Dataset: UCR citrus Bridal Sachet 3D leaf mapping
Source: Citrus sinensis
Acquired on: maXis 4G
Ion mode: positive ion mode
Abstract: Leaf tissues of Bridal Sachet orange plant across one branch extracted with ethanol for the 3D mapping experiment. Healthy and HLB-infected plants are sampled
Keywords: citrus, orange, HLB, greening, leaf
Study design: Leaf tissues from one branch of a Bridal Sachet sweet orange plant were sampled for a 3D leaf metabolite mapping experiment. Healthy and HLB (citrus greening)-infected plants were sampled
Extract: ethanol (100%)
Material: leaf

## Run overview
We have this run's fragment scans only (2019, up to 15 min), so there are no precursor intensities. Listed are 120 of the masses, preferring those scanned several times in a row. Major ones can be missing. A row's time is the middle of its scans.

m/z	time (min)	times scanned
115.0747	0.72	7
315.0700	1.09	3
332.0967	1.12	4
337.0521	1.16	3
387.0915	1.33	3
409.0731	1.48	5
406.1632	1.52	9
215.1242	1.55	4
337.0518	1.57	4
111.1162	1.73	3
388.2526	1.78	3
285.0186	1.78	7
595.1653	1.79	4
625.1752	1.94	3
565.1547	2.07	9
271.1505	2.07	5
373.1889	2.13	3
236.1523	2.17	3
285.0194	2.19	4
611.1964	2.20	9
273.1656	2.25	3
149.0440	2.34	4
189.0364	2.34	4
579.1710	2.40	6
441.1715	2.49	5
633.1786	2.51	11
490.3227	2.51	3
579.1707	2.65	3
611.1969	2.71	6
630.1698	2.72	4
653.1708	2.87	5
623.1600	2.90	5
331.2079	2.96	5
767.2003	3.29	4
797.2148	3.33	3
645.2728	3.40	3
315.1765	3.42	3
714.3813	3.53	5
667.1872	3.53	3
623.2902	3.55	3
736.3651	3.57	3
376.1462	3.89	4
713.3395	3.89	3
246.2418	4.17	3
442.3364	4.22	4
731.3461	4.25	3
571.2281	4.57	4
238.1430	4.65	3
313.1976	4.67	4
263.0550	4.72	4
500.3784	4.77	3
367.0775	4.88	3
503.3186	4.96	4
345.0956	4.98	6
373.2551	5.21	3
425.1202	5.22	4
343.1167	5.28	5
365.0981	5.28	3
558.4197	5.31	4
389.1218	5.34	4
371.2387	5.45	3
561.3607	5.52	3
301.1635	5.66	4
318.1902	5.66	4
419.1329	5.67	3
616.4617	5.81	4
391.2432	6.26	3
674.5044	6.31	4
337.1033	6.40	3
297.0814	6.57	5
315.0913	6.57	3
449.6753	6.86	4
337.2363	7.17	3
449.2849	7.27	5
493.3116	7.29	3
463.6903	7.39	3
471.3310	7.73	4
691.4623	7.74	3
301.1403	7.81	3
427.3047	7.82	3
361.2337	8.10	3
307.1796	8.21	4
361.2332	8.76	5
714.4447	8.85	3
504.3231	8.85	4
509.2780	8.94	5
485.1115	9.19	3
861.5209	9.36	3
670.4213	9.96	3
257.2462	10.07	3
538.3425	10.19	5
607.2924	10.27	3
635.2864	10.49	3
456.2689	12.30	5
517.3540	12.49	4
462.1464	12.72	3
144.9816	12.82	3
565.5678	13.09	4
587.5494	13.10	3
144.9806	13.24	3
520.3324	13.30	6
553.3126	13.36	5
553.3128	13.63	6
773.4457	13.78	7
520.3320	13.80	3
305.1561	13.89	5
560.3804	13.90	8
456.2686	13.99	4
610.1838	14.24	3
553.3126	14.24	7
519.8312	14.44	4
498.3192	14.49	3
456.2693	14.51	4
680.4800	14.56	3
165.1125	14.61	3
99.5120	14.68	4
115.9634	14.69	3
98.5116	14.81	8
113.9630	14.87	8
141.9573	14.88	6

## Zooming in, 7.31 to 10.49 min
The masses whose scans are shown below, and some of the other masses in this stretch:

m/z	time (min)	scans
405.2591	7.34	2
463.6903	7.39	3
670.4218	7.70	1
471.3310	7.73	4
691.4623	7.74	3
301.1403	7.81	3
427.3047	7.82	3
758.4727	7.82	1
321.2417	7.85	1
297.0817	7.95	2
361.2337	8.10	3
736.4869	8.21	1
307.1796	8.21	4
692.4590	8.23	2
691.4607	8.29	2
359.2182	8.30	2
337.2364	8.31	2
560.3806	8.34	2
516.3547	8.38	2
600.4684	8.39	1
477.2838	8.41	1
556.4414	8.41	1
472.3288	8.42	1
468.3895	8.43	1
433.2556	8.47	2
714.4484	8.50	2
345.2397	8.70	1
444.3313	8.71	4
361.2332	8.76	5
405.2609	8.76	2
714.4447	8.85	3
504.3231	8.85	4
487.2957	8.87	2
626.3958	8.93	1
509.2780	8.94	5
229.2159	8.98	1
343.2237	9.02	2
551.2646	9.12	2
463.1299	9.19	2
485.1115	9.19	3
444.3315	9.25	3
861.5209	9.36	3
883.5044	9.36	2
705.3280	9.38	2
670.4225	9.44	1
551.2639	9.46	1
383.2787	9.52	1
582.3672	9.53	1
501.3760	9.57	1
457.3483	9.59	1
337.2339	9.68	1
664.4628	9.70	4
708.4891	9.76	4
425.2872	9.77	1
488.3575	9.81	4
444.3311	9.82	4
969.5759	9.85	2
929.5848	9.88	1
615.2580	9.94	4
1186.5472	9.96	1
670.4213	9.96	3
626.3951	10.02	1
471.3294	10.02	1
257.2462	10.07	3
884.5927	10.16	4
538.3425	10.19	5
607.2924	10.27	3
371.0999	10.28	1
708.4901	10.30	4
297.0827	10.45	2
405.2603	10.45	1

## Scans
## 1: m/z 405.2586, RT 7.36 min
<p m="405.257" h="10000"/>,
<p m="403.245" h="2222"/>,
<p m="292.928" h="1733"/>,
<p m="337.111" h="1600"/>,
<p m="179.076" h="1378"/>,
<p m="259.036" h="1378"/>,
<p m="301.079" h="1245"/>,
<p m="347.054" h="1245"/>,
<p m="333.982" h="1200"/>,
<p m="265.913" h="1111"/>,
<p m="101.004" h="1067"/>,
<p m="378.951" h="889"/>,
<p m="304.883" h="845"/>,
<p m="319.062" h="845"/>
Tentative composition C22H38NaO5+. This ion alone may not settle the call.

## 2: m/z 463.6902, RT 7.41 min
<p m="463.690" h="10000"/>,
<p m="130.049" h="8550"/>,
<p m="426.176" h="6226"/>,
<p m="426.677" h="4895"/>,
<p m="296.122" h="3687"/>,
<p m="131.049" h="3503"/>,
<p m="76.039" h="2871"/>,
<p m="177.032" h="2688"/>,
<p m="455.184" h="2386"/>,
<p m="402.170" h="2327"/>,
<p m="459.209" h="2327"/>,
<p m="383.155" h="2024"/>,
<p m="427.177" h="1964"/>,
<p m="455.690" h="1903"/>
Fragments with one fitting formula: 76.039 C2H6NO2+.

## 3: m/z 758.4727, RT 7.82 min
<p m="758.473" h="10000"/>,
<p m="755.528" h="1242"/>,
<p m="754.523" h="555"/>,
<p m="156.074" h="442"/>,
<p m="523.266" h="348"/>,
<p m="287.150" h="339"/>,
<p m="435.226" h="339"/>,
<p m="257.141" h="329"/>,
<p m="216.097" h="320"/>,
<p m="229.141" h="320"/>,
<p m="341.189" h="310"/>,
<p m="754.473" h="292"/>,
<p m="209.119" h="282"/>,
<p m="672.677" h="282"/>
Not annotated.

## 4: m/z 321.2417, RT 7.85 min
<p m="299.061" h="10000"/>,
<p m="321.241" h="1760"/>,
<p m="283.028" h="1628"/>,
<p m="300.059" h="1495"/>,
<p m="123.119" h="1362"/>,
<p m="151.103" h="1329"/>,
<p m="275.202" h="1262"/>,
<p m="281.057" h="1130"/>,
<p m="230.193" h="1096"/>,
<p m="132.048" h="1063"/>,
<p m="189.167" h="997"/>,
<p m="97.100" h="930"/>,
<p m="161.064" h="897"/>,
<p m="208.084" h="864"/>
Tentative composition C20H33O3+. This scan alone may not settle the call. Much of the strong signal is not assigned to this ion.

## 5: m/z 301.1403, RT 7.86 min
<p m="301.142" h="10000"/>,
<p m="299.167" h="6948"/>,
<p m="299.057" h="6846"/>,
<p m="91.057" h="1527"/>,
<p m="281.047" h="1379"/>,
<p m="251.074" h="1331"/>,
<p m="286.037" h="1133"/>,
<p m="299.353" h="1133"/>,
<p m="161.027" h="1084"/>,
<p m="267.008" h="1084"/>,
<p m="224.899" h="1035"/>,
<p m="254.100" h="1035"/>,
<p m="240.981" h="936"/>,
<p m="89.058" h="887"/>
Tentative composition C16H22NaO4+. This scan alone may not settle the call. Much of the strong signal is not assigned to this ion.

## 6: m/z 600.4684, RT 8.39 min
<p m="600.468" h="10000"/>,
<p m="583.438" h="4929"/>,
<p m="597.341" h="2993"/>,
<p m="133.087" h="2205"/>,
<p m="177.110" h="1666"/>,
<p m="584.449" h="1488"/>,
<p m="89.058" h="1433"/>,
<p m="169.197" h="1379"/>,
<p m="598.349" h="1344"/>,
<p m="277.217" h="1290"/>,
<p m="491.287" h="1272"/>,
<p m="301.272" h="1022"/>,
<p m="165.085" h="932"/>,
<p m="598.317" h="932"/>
Tentatively Polidocanol, CCCCCCCCCCCCOCCOCCOCCOCCOCCOCCOCCOCCOCCO or a related isomer (C30H62O10, [M+NH4]+).

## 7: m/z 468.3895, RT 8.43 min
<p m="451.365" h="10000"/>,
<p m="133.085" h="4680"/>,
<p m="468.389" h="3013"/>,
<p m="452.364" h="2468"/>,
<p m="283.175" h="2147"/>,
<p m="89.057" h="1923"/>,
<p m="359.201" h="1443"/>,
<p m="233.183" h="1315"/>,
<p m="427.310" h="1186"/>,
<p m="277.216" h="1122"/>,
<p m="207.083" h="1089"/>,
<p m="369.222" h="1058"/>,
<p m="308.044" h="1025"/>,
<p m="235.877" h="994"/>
C24H54NO7+; most likely C24H50O7 as [M+NH4]+. No structure assigned. This scan alone may not settle the call.
Fragment ions:
  283.175: C12H27O7+
  451.365: C24H51O7+
  468.389: C24H54NO7+ (precursor)
Structure candidates for C24H50O7 [M+NH4]+, most likely first:
  0.24 Hexaethylene glycol monododecyl ether, CCCCCCCCCCCCOCCOCCOCCOCCOCCOCCO
  0.76 other

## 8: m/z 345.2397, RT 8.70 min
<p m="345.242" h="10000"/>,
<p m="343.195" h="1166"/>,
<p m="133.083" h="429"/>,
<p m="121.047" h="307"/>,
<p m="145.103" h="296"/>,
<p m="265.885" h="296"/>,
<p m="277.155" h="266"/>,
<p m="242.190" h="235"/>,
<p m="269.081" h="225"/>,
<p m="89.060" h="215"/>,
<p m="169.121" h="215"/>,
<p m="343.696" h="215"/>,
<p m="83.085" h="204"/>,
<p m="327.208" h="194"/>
Fragments with one fitting formula: 89.060 C4H9O2+, 83.085 C6H11+.

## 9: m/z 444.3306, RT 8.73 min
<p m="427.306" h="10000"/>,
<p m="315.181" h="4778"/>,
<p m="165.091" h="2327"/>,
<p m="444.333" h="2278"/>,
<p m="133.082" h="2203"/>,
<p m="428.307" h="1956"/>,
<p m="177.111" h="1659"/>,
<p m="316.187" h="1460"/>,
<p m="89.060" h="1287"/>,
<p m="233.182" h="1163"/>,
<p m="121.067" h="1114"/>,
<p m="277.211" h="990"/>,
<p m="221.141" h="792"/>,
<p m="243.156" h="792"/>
Tentative composition C24H46NO6+. This scan alone may not settle the call.
Fragment ions:
  165.091: C10H13O2+
  315.181: C16H27O6+
  427.306: C24H43O6+
  444.333: C24H46NO6+ (precursor)

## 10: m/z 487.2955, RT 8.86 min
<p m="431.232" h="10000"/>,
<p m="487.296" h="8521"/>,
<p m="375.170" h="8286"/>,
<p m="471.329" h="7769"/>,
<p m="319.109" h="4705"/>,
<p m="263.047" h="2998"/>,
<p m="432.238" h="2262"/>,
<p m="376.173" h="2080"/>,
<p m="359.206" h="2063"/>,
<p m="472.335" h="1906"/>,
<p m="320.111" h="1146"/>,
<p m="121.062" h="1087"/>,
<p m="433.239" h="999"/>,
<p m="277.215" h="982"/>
C29H44O4P+; most likely C29H43O4P as [M+H]+. No structure assigned. Likely class: Organic phosphoric acids and derivatives.
Fragment ions:
  319.109: C17H20O4P+
  375.170: C21H28O4P+
  431.232: C25H36O4P+
  487.296: C29H44O4P+ (precursor)
Structure candidates for C29H43O4P [M+H]+, most likely first:
  0.41 CC(C)(C)c1cc2c(c(C(C)(C)C)c1)OP(=O)(O)Oc1c(cc(C(C)(C)C)cc1C(C)(C)C)C2
  0.07 CC(C)(C)c1cc(C(C)(C)C)c2cc1Cc1cc(c(C(C)(C)C)cc1C(C)(C)C)OP(=O)(O)O2
  0.05 COP1(=O)Oc2c(cc(C(C)(C)C)cc2C(C)(C)C)-c2cc(C(C)(C)C)cc(C(C)(C)C)c2O1
  0.04 CC(C)(C)c1cc2c(cc1C(C)(C)C)OP(=O)(O)Oc1cc(C(C)(C)C)c(C(C)(C)C)cc1C2
  0.03 CC(C)(C)c1cc2c(c(C(C)(C)C)c1)Cc1c(cc(C(C)(C)C)cc1C(C)(C)C)OP(=O)(O)O2
  0.40 other

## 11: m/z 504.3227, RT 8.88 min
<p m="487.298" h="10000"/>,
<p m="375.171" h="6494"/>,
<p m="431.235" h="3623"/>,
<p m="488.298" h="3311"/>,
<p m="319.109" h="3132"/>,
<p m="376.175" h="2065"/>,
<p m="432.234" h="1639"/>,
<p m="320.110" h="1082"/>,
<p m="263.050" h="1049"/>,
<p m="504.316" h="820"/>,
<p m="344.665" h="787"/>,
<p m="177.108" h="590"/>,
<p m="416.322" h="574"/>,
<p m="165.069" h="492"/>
Appears at about the same time as scan 10, and the two masses fit one molecule, C29H43O4P, as [M+H]+ there and [M+NH4]+ here. So this ion is probably C29H47NO4P+.
Fragment ions:
  165.069: C13H9+
  319.109: C17H20O4P+
  375.171: C21H28O4P+
  431.235: C25H36O4P+
  487.298: C29H44O4P+
  504.316: C29H47NO4P+ (precursor)
Structure candidates for C29H43O4P [M+NH4]+, most likely first:
  0.47 CC(C)(C)c1cc2c(c(C(C)(C)C)c1)OP(=O)(O)Oc1c(cc(C(C)(C)C)cc1C(C)(C)C)C2
  0.53 other

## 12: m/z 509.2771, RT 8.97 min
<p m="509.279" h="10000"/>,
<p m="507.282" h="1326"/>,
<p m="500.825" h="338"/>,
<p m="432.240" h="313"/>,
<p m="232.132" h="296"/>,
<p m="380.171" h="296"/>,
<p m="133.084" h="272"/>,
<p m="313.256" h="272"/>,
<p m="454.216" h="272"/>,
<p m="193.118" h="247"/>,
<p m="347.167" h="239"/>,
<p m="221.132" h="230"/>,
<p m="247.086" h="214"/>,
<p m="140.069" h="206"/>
Elutes with scan 10, and the two masses fit one molecule, C29H43O4P, as [M+H]+ there and [M+Na]+ here. So this ion is probably C29H43NaO4P+.

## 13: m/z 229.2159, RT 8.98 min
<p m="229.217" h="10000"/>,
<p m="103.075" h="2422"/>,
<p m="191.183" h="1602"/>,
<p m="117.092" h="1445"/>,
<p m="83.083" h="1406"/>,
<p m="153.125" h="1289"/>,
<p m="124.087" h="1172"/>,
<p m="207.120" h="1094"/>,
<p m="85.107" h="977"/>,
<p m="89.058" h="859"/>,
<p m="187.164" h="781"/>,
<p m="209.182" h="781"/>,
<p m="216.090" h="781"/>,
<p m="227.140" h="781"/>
C14H29O2+; most likely C14H28O2 as [M+H]+. No structure assigned.

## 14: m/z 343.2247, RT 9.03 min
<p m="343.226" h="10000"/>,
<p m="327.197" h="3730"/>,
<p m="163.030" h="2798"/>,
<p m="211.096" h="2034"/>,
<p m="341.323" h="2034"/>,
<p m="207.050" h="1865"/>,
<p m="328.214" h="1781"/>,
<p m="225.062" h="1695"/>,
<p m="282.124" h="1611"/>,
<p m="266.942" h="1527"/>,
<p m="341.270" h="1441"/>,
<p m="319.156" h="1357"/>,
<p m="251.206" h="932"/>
Tentative composition C20H32NaO3+. This ion alone may not settle the call.

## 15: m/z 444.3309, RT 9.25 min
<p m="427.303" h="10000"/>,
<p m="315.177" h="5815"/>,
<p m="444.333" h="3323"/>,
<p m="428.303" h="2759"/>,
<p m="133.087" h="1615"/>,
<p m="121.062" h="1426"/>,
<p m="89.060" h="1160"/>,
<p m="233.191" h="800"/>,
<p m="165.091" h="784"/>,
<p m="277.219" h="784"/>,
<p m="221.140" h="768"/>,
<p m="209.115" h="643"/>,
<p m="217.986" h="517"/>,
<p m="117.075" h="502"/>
Composition C24H46NO6+; not identified further. Likely class: Benzene and substituted derivatives.
Fragment ions:
  165.091: C10H13O2+
  209.115: C12H17O3+
  315.177: C16H27O6+
  427.303: C24H43O6+
  428.303: C23H42NO6+
  444.333: C24H46NO6+ (precursor)

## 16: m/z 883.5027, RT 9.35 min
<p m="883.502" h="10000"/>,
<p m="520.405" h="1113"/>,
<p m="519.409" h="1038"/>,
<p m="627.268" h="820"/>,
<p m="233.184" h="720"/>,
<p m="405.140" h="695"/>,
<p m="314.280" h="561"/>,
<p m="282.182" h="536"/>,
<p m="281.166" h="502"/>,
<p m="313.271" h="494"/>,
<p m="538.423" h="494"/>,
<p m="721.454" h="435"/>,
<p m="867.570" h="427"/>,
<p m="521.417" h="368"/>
Precursor loses C6H10O5 to 721.454.

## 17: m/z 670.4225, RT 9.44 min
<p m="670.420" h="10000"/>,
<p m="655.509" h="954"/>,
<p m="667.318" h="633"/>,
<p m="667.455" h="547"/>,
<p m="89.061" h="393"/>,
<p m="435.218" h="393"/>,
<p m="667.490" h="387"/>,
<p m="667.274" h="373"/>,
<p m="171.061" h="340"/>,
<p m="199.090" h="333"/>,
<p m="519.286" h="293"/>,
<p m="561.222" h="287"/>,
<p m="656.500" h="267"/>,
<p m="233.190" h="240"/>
Fragments with one fitting formula: 89.061 C4H9O2+.

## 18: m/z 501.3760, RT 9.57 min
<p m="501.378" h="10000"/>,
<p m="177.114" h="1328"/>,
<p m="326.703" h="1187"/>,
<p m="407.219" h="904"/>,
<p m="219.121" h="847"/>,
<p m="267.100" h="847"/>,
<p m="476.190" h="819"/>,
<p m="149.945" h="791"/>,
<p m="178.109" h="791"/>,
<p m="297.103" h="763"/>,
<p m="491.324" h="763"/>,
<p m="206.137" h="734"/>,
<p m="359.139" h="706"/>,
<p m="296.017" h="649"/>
Composition C26H54NaO7+; not identified further. This ion alone may not settle the call.

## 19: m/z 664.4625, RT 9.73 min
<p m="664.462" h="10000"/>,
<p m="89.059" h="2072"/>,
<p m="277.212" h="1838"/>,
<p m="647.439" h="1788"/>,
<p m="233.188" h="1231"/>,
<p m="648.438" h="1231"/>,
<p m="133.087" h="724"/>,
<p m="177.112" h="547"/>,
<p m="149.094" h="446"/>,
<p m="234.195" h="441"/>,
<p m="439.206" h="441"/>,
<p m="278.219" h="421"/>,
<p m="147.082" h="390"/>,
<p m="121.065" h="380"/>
Composition C34H66NO11+; not identified further. Likely class: Benzene and substituted derivatives.
Fragment ions:
  89.059: C4H9O2+
  121.065: C8H9O+
  177.112: C8H17O4+
  233.188: C16H25O+
  647.439: C34H63O11+
  664.462: C34H66NO11+ (precursor)

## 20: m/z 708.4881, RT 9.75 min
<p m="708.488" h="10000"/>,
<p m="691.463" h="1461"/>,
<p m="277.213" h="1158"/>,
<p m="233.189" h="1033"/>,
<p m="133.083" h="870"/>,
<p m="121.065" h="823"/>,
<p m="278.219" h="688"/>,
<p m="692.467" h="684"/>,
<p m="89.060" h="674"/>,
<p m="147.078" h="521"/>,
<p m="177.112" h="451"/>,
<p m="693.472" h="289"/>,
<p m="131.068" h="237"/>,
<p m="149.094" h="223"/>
C36H70NO12+; most likely C36H66O12 as [M+NH4]+. No structure assigned.
Fragment ions:
  89.060: C4H9O2+
  121.065: C8H9O+
  147.078: C10H11O+
  177.112: C8H17O4+
  233.189: C16H25O+
  277.213: C18H29O2+
  691.463: C36H67O12+
  708.488: C36H70NO12+ (precursor)
Structure candidates for C36H66O12 [M+NH4]+, most likely first:
  0.51 Octoxynol-11, CC(C)(C)CC(C)(C)c1ccc(OCCOCCOCCOCCOCCOCCOCCOCCOCCOCCOCCO)cc1
  0.11 CCCCCCCCc1ccc(OCCOCCOCCOCCOCCOCCOCCOCCOCCOCCOCCO)cc1
  0.38 other

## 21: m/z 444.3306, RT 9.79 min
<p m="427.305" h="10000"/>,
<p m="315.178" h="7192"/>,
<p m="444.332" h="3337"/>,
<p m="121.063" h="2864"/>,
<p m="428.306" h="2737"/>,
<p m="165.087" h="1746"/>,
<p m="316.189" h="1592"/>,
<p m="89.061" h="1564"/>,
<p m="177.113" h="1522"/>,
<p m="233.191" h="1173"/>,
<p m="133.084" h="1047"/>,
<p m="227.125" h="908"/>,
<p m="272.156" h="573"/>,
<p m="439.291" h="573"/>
Likely CC(C)(C)CC(C)(C)c1ccc(OCCOCCOCCOCCOCCO)cc1 (C24H42O6, [M+NH4]+). Likely class: Benzene and substituted derivatives.
Fragment ions:
  121.063: C8H9O+
  227.125: C12H19O4+
  315.178: C16H27O6+ (piece *c1ccc(OCCOCCOCCOCCOCCO)cc1)
  427.305: C24H43O6+
  444.332: C24H46NO6+ (precursor)
Structure candidates for C24H42O6 [M+NH4]+, most likely first:
  0.73 CC(C)(C)CC(C)(C)c1ccc(OCCOCCOCCOCCOCCO)cc1
  0.05 CCCCCC(C)(C)c1ccc(OCCOCCOCCOCCOCCO)cc1
  0.22 other

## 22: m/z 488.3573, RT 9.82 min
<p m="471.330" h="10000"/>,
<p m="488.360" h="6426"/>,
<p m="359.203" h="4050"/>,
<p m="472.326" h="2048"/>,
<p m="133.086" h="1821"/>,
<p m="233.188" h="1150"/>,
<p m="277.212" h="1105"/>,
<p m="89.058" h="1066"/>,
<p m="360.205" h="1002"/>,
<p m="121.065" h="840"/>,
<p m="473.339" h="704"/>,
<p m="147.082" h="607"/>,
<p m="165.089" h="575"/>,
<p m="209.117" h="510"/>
Composition C26H50NO7+; not identified further. Likely class: Benzene and substituted derivatives.
Fragment ions:
  121.065: C8H9O+
  165.089: C10H13O2+
  209.117: C12H17O3+
  233.188: C16H25O+
  359.203: C18H31O7+
  471.330: C26H47O7+
  472.326: C25H46NO7+
  488.360: C26H50NO7+ (precursor)

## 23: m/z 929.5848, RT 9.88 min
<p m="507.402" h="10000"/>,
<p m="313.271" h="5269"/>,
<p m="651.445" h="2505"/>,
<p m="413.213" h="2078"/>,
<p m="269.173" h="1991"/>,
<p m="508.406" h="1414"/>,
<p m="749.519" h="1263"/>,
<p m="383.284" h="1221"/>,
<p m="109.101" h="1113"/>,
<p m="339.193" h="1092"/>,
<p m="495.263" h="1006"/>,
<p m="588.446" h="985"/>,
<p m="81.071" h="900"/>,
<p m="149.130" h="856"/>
Precursor loses C6H12O6 to 749.519. Fragments with one fitting formula: 109.101 C8H13+.

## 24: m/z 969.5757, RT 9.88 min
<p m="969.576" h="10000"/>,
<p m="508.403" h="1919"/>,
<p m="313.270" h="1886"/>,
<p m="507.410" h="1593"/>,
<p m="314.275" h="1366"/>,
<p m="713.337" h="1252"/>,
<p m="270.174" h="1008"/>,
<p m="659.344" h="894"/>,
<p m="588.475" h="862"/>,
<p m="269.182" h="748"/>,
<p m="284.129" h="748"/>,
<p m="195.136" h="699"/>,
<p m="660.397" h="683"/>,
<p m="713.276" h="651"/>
No confident match or formula.

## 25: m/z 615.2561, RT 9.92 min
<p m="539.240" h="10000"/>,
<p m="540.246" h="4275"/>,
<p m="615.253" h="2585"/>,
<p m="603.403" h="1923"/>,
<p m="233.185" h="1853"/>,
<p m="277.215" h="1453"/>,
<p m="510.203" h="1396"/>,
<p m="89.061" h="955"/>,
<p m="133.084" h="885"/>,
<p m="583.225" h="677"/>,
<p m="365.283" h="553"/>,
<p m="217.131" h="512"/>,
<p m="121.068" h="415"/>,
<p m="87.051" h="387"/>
Tentative composition C35H36N4NaO5+. This ion alone may not settle the call.
Fragment ions:
  583.225: C34H32N4NaO4+
  615.253: C35H36N4NaO5+ (precursor)

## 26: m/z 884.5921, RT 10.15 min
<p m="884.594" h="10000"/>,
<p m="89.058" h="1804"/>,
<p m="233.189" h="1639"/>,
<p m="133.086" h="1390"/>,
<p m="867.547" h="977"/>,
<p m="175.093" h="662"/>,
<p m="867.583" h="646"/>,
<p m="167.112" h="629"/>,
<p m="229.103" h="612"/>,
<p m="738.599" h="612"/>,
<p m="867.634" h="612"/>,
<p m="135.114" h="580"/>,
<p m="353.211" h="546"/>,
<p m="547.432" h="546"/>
Fragments with one fitting formula: 89.058 C4H9O2+.

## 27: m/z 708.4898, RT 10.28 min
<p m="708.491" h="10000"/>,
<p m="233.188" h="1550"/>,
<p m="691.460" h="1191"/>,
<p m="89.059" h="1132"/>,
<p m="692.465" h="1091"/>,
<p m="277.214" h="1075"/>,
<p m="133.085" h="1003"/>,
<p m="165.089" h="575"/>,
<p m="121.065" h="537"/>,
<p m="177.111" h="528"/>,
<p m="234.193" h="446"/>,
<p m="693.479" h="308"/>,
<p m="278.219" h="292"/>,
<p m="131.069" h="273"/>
Tentatively Octoxynol-11, CC(C)(C)CC(C)(C)c1ccc(OCCOCCOCCOCCOCCOCCOCCOCCOCCOCCOCCO)cc1 (C36H66O12, [M+NH4]+).
Fragment ions:
  89.059: C4H9O2+
  121.065: C8H9O+
  131.069: C6H11O3+
  133.085: C6H13O3+
  165.089: C10H13O2+
  177.111: C8H17O4+
  233.188: C16H25O+
  277.214: C18H29O2+
  691.460: C36H67O12+
  708.491: C36H70NO12+ (precursor)
Structure candidates for C36H66O12 [M+NH4]+, most likely first:
  0.50 Octoxynol-11, CC(C)(C)CC(C)(C)c1ccc(OCCOCCOCCOCCOCCOCCOCCOCCOCCOCCOCCO)cc1
  0.11 CCCCCCCCc1ccc(OCCOCCOCCOCCOCCOCCOCCOCCOCCOCCOCCO)cc1
  0.39 other

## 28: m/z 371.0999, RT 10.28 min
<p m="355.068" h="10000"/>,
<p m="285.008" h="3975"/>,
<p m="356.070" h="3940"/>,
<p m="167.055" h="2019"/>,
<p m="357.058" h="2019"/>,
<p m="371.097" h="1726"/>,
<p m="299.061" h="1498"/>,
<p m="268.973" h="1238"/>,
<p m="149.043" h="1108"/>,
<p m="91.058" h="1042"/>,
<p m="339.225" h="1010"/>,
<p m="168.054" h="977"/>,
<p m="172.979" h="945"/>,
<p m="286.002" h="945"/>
Likely siloxane background ion.

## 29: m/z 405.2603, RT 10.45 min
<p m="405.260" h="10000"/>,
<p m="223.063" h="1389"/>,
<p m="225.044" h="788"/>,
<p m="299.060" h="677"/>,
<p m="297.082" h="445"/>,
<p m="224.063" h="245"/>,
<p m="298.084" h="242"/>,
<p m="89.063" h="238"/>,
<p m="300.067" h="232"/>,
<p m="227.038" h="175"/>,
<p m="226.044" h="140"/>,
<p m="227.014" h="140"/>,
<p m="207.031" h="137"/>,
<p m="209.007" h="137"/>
Likely siloxane background ion.

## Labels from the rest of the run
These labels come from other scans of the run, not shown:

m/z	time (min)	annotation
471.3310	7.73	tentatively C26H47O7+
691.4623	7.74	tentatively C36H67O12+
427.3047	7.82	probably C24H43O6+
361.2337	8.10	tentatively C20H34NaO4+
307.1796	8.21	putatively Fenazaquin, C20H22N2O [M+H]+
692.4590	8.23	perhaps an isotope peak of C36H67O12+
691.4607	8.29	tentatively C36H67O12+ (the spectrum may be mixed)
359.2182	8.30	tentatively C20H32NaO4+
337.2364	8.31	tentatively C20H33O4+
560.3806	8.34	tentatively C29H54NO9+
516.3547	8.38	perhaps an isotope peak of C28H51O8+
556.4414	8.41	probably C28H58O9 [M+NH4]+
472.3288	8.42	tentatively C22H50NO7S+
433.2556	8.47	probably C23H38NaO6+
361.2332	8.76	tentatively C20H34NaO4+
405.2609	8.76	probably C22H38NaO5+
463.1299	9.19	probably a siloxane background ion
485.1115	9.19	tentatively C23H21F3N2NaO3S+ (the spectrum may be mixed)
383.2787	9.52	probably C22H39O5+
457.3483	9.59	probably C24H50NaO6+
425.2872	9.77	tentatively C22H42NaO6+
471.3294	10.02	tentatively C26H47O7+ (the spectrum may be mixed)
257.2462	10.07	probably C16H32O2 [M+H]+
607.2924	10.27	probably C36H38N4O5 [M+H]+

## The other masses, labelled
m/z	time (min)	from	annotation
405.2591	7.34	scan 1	tentatively C22H38NaO5+
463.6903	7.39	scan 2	not assigned
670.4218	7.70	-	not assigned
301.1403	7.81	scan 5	tentatively C16H22NaO4+ (the spectrum may be mixed)
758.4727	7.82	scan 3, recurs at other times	not assigned (perhaps background, or a peak's tail)
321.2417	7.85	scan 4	tentatively C20H33O3+ (the spectrum may be mixed)
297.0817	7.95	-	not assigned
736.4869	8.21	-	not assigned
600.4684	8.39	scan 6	tentatively Polidocanol or an isomer, C30H62O10 [M+NH4]+, usually a lab contaminant
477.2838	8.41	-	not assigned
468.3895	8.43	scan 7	probably C24H50O7 [M+NH4]+
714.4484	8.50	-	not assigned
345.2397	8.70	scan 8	not assigned
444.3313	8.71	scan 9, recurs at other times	tentatively C24H46NO6+ (perhaps background, or a peak's tail)
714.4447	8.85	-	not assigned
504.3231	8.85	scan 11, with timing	probably [M+NH4]+ of the molecule that gives 487.2957 (C29H43O4P)
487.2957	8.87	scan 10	probably C29H43O4P [M+H]+
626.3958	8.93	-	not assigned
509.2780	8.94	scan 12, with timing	probably [M+Na]+ of the molecule that gives 487.2957 (C29H43O4P)
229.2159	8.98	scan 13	probably C14H28O2 [M+H]+
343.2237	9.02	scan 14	tentatively C20H32NaO3+
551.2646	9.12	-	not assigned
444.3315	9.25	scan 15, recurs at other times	C24H46NO6+ (perhaps background, or a peak's tail)
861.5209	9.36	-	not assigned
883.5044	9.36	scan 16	not assigned
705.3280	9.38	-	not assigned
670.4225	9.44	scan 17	not assigned
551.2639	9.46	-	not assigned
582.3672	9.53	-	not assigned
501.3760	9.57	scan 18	probably C26H54NaO7+
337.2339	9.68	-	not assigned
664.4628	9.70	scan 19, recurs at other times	C34H66NO11+ (perhaps background, or a peak's tail)
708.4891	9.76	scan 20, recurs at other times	probably C36H66O12 [M+NH4]+ (perhaps background, or a peak's tail)
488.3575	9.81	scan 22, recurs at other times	C26H50NO7+ (perhaps background, or a peak's tail)
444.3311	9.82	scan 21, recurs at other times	likely CC(C)(C)CC(C)(C)c1ccc(OCCOCCOCCOCCOCCO)cc1, C24H42O6 [M+NH4]+, usually a lab contaminant (perhaps background, or a peak's tail)
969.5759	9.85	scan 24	not assigned
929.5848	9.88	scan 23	not assigned
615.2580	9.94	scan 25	tentatively C35H36N4NaO5+
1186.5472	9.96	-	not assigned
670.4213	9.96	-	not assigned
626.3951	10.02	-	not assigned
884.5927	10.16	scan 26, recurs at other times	not assigned (perhaps background, or a peak's tail)
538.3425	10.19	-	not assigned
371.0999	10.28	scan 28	probably a siloxane background ion
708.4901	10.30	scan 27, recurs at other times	tentatively Octoxynol-11, C36H66O12 [M+NH4]+, usually a lab contaminant (perhaps background, or a peak's tail)
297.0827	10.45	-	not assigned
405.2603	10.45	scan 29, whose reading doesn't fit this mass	not assigned

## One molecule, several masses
- At 8.87 min, 3 masses probably come from one molecule, C29H43O4P: 487.2957 [M+H]+, 509.2780 [M+Na]+ and 504.3231 [M+NH4]+.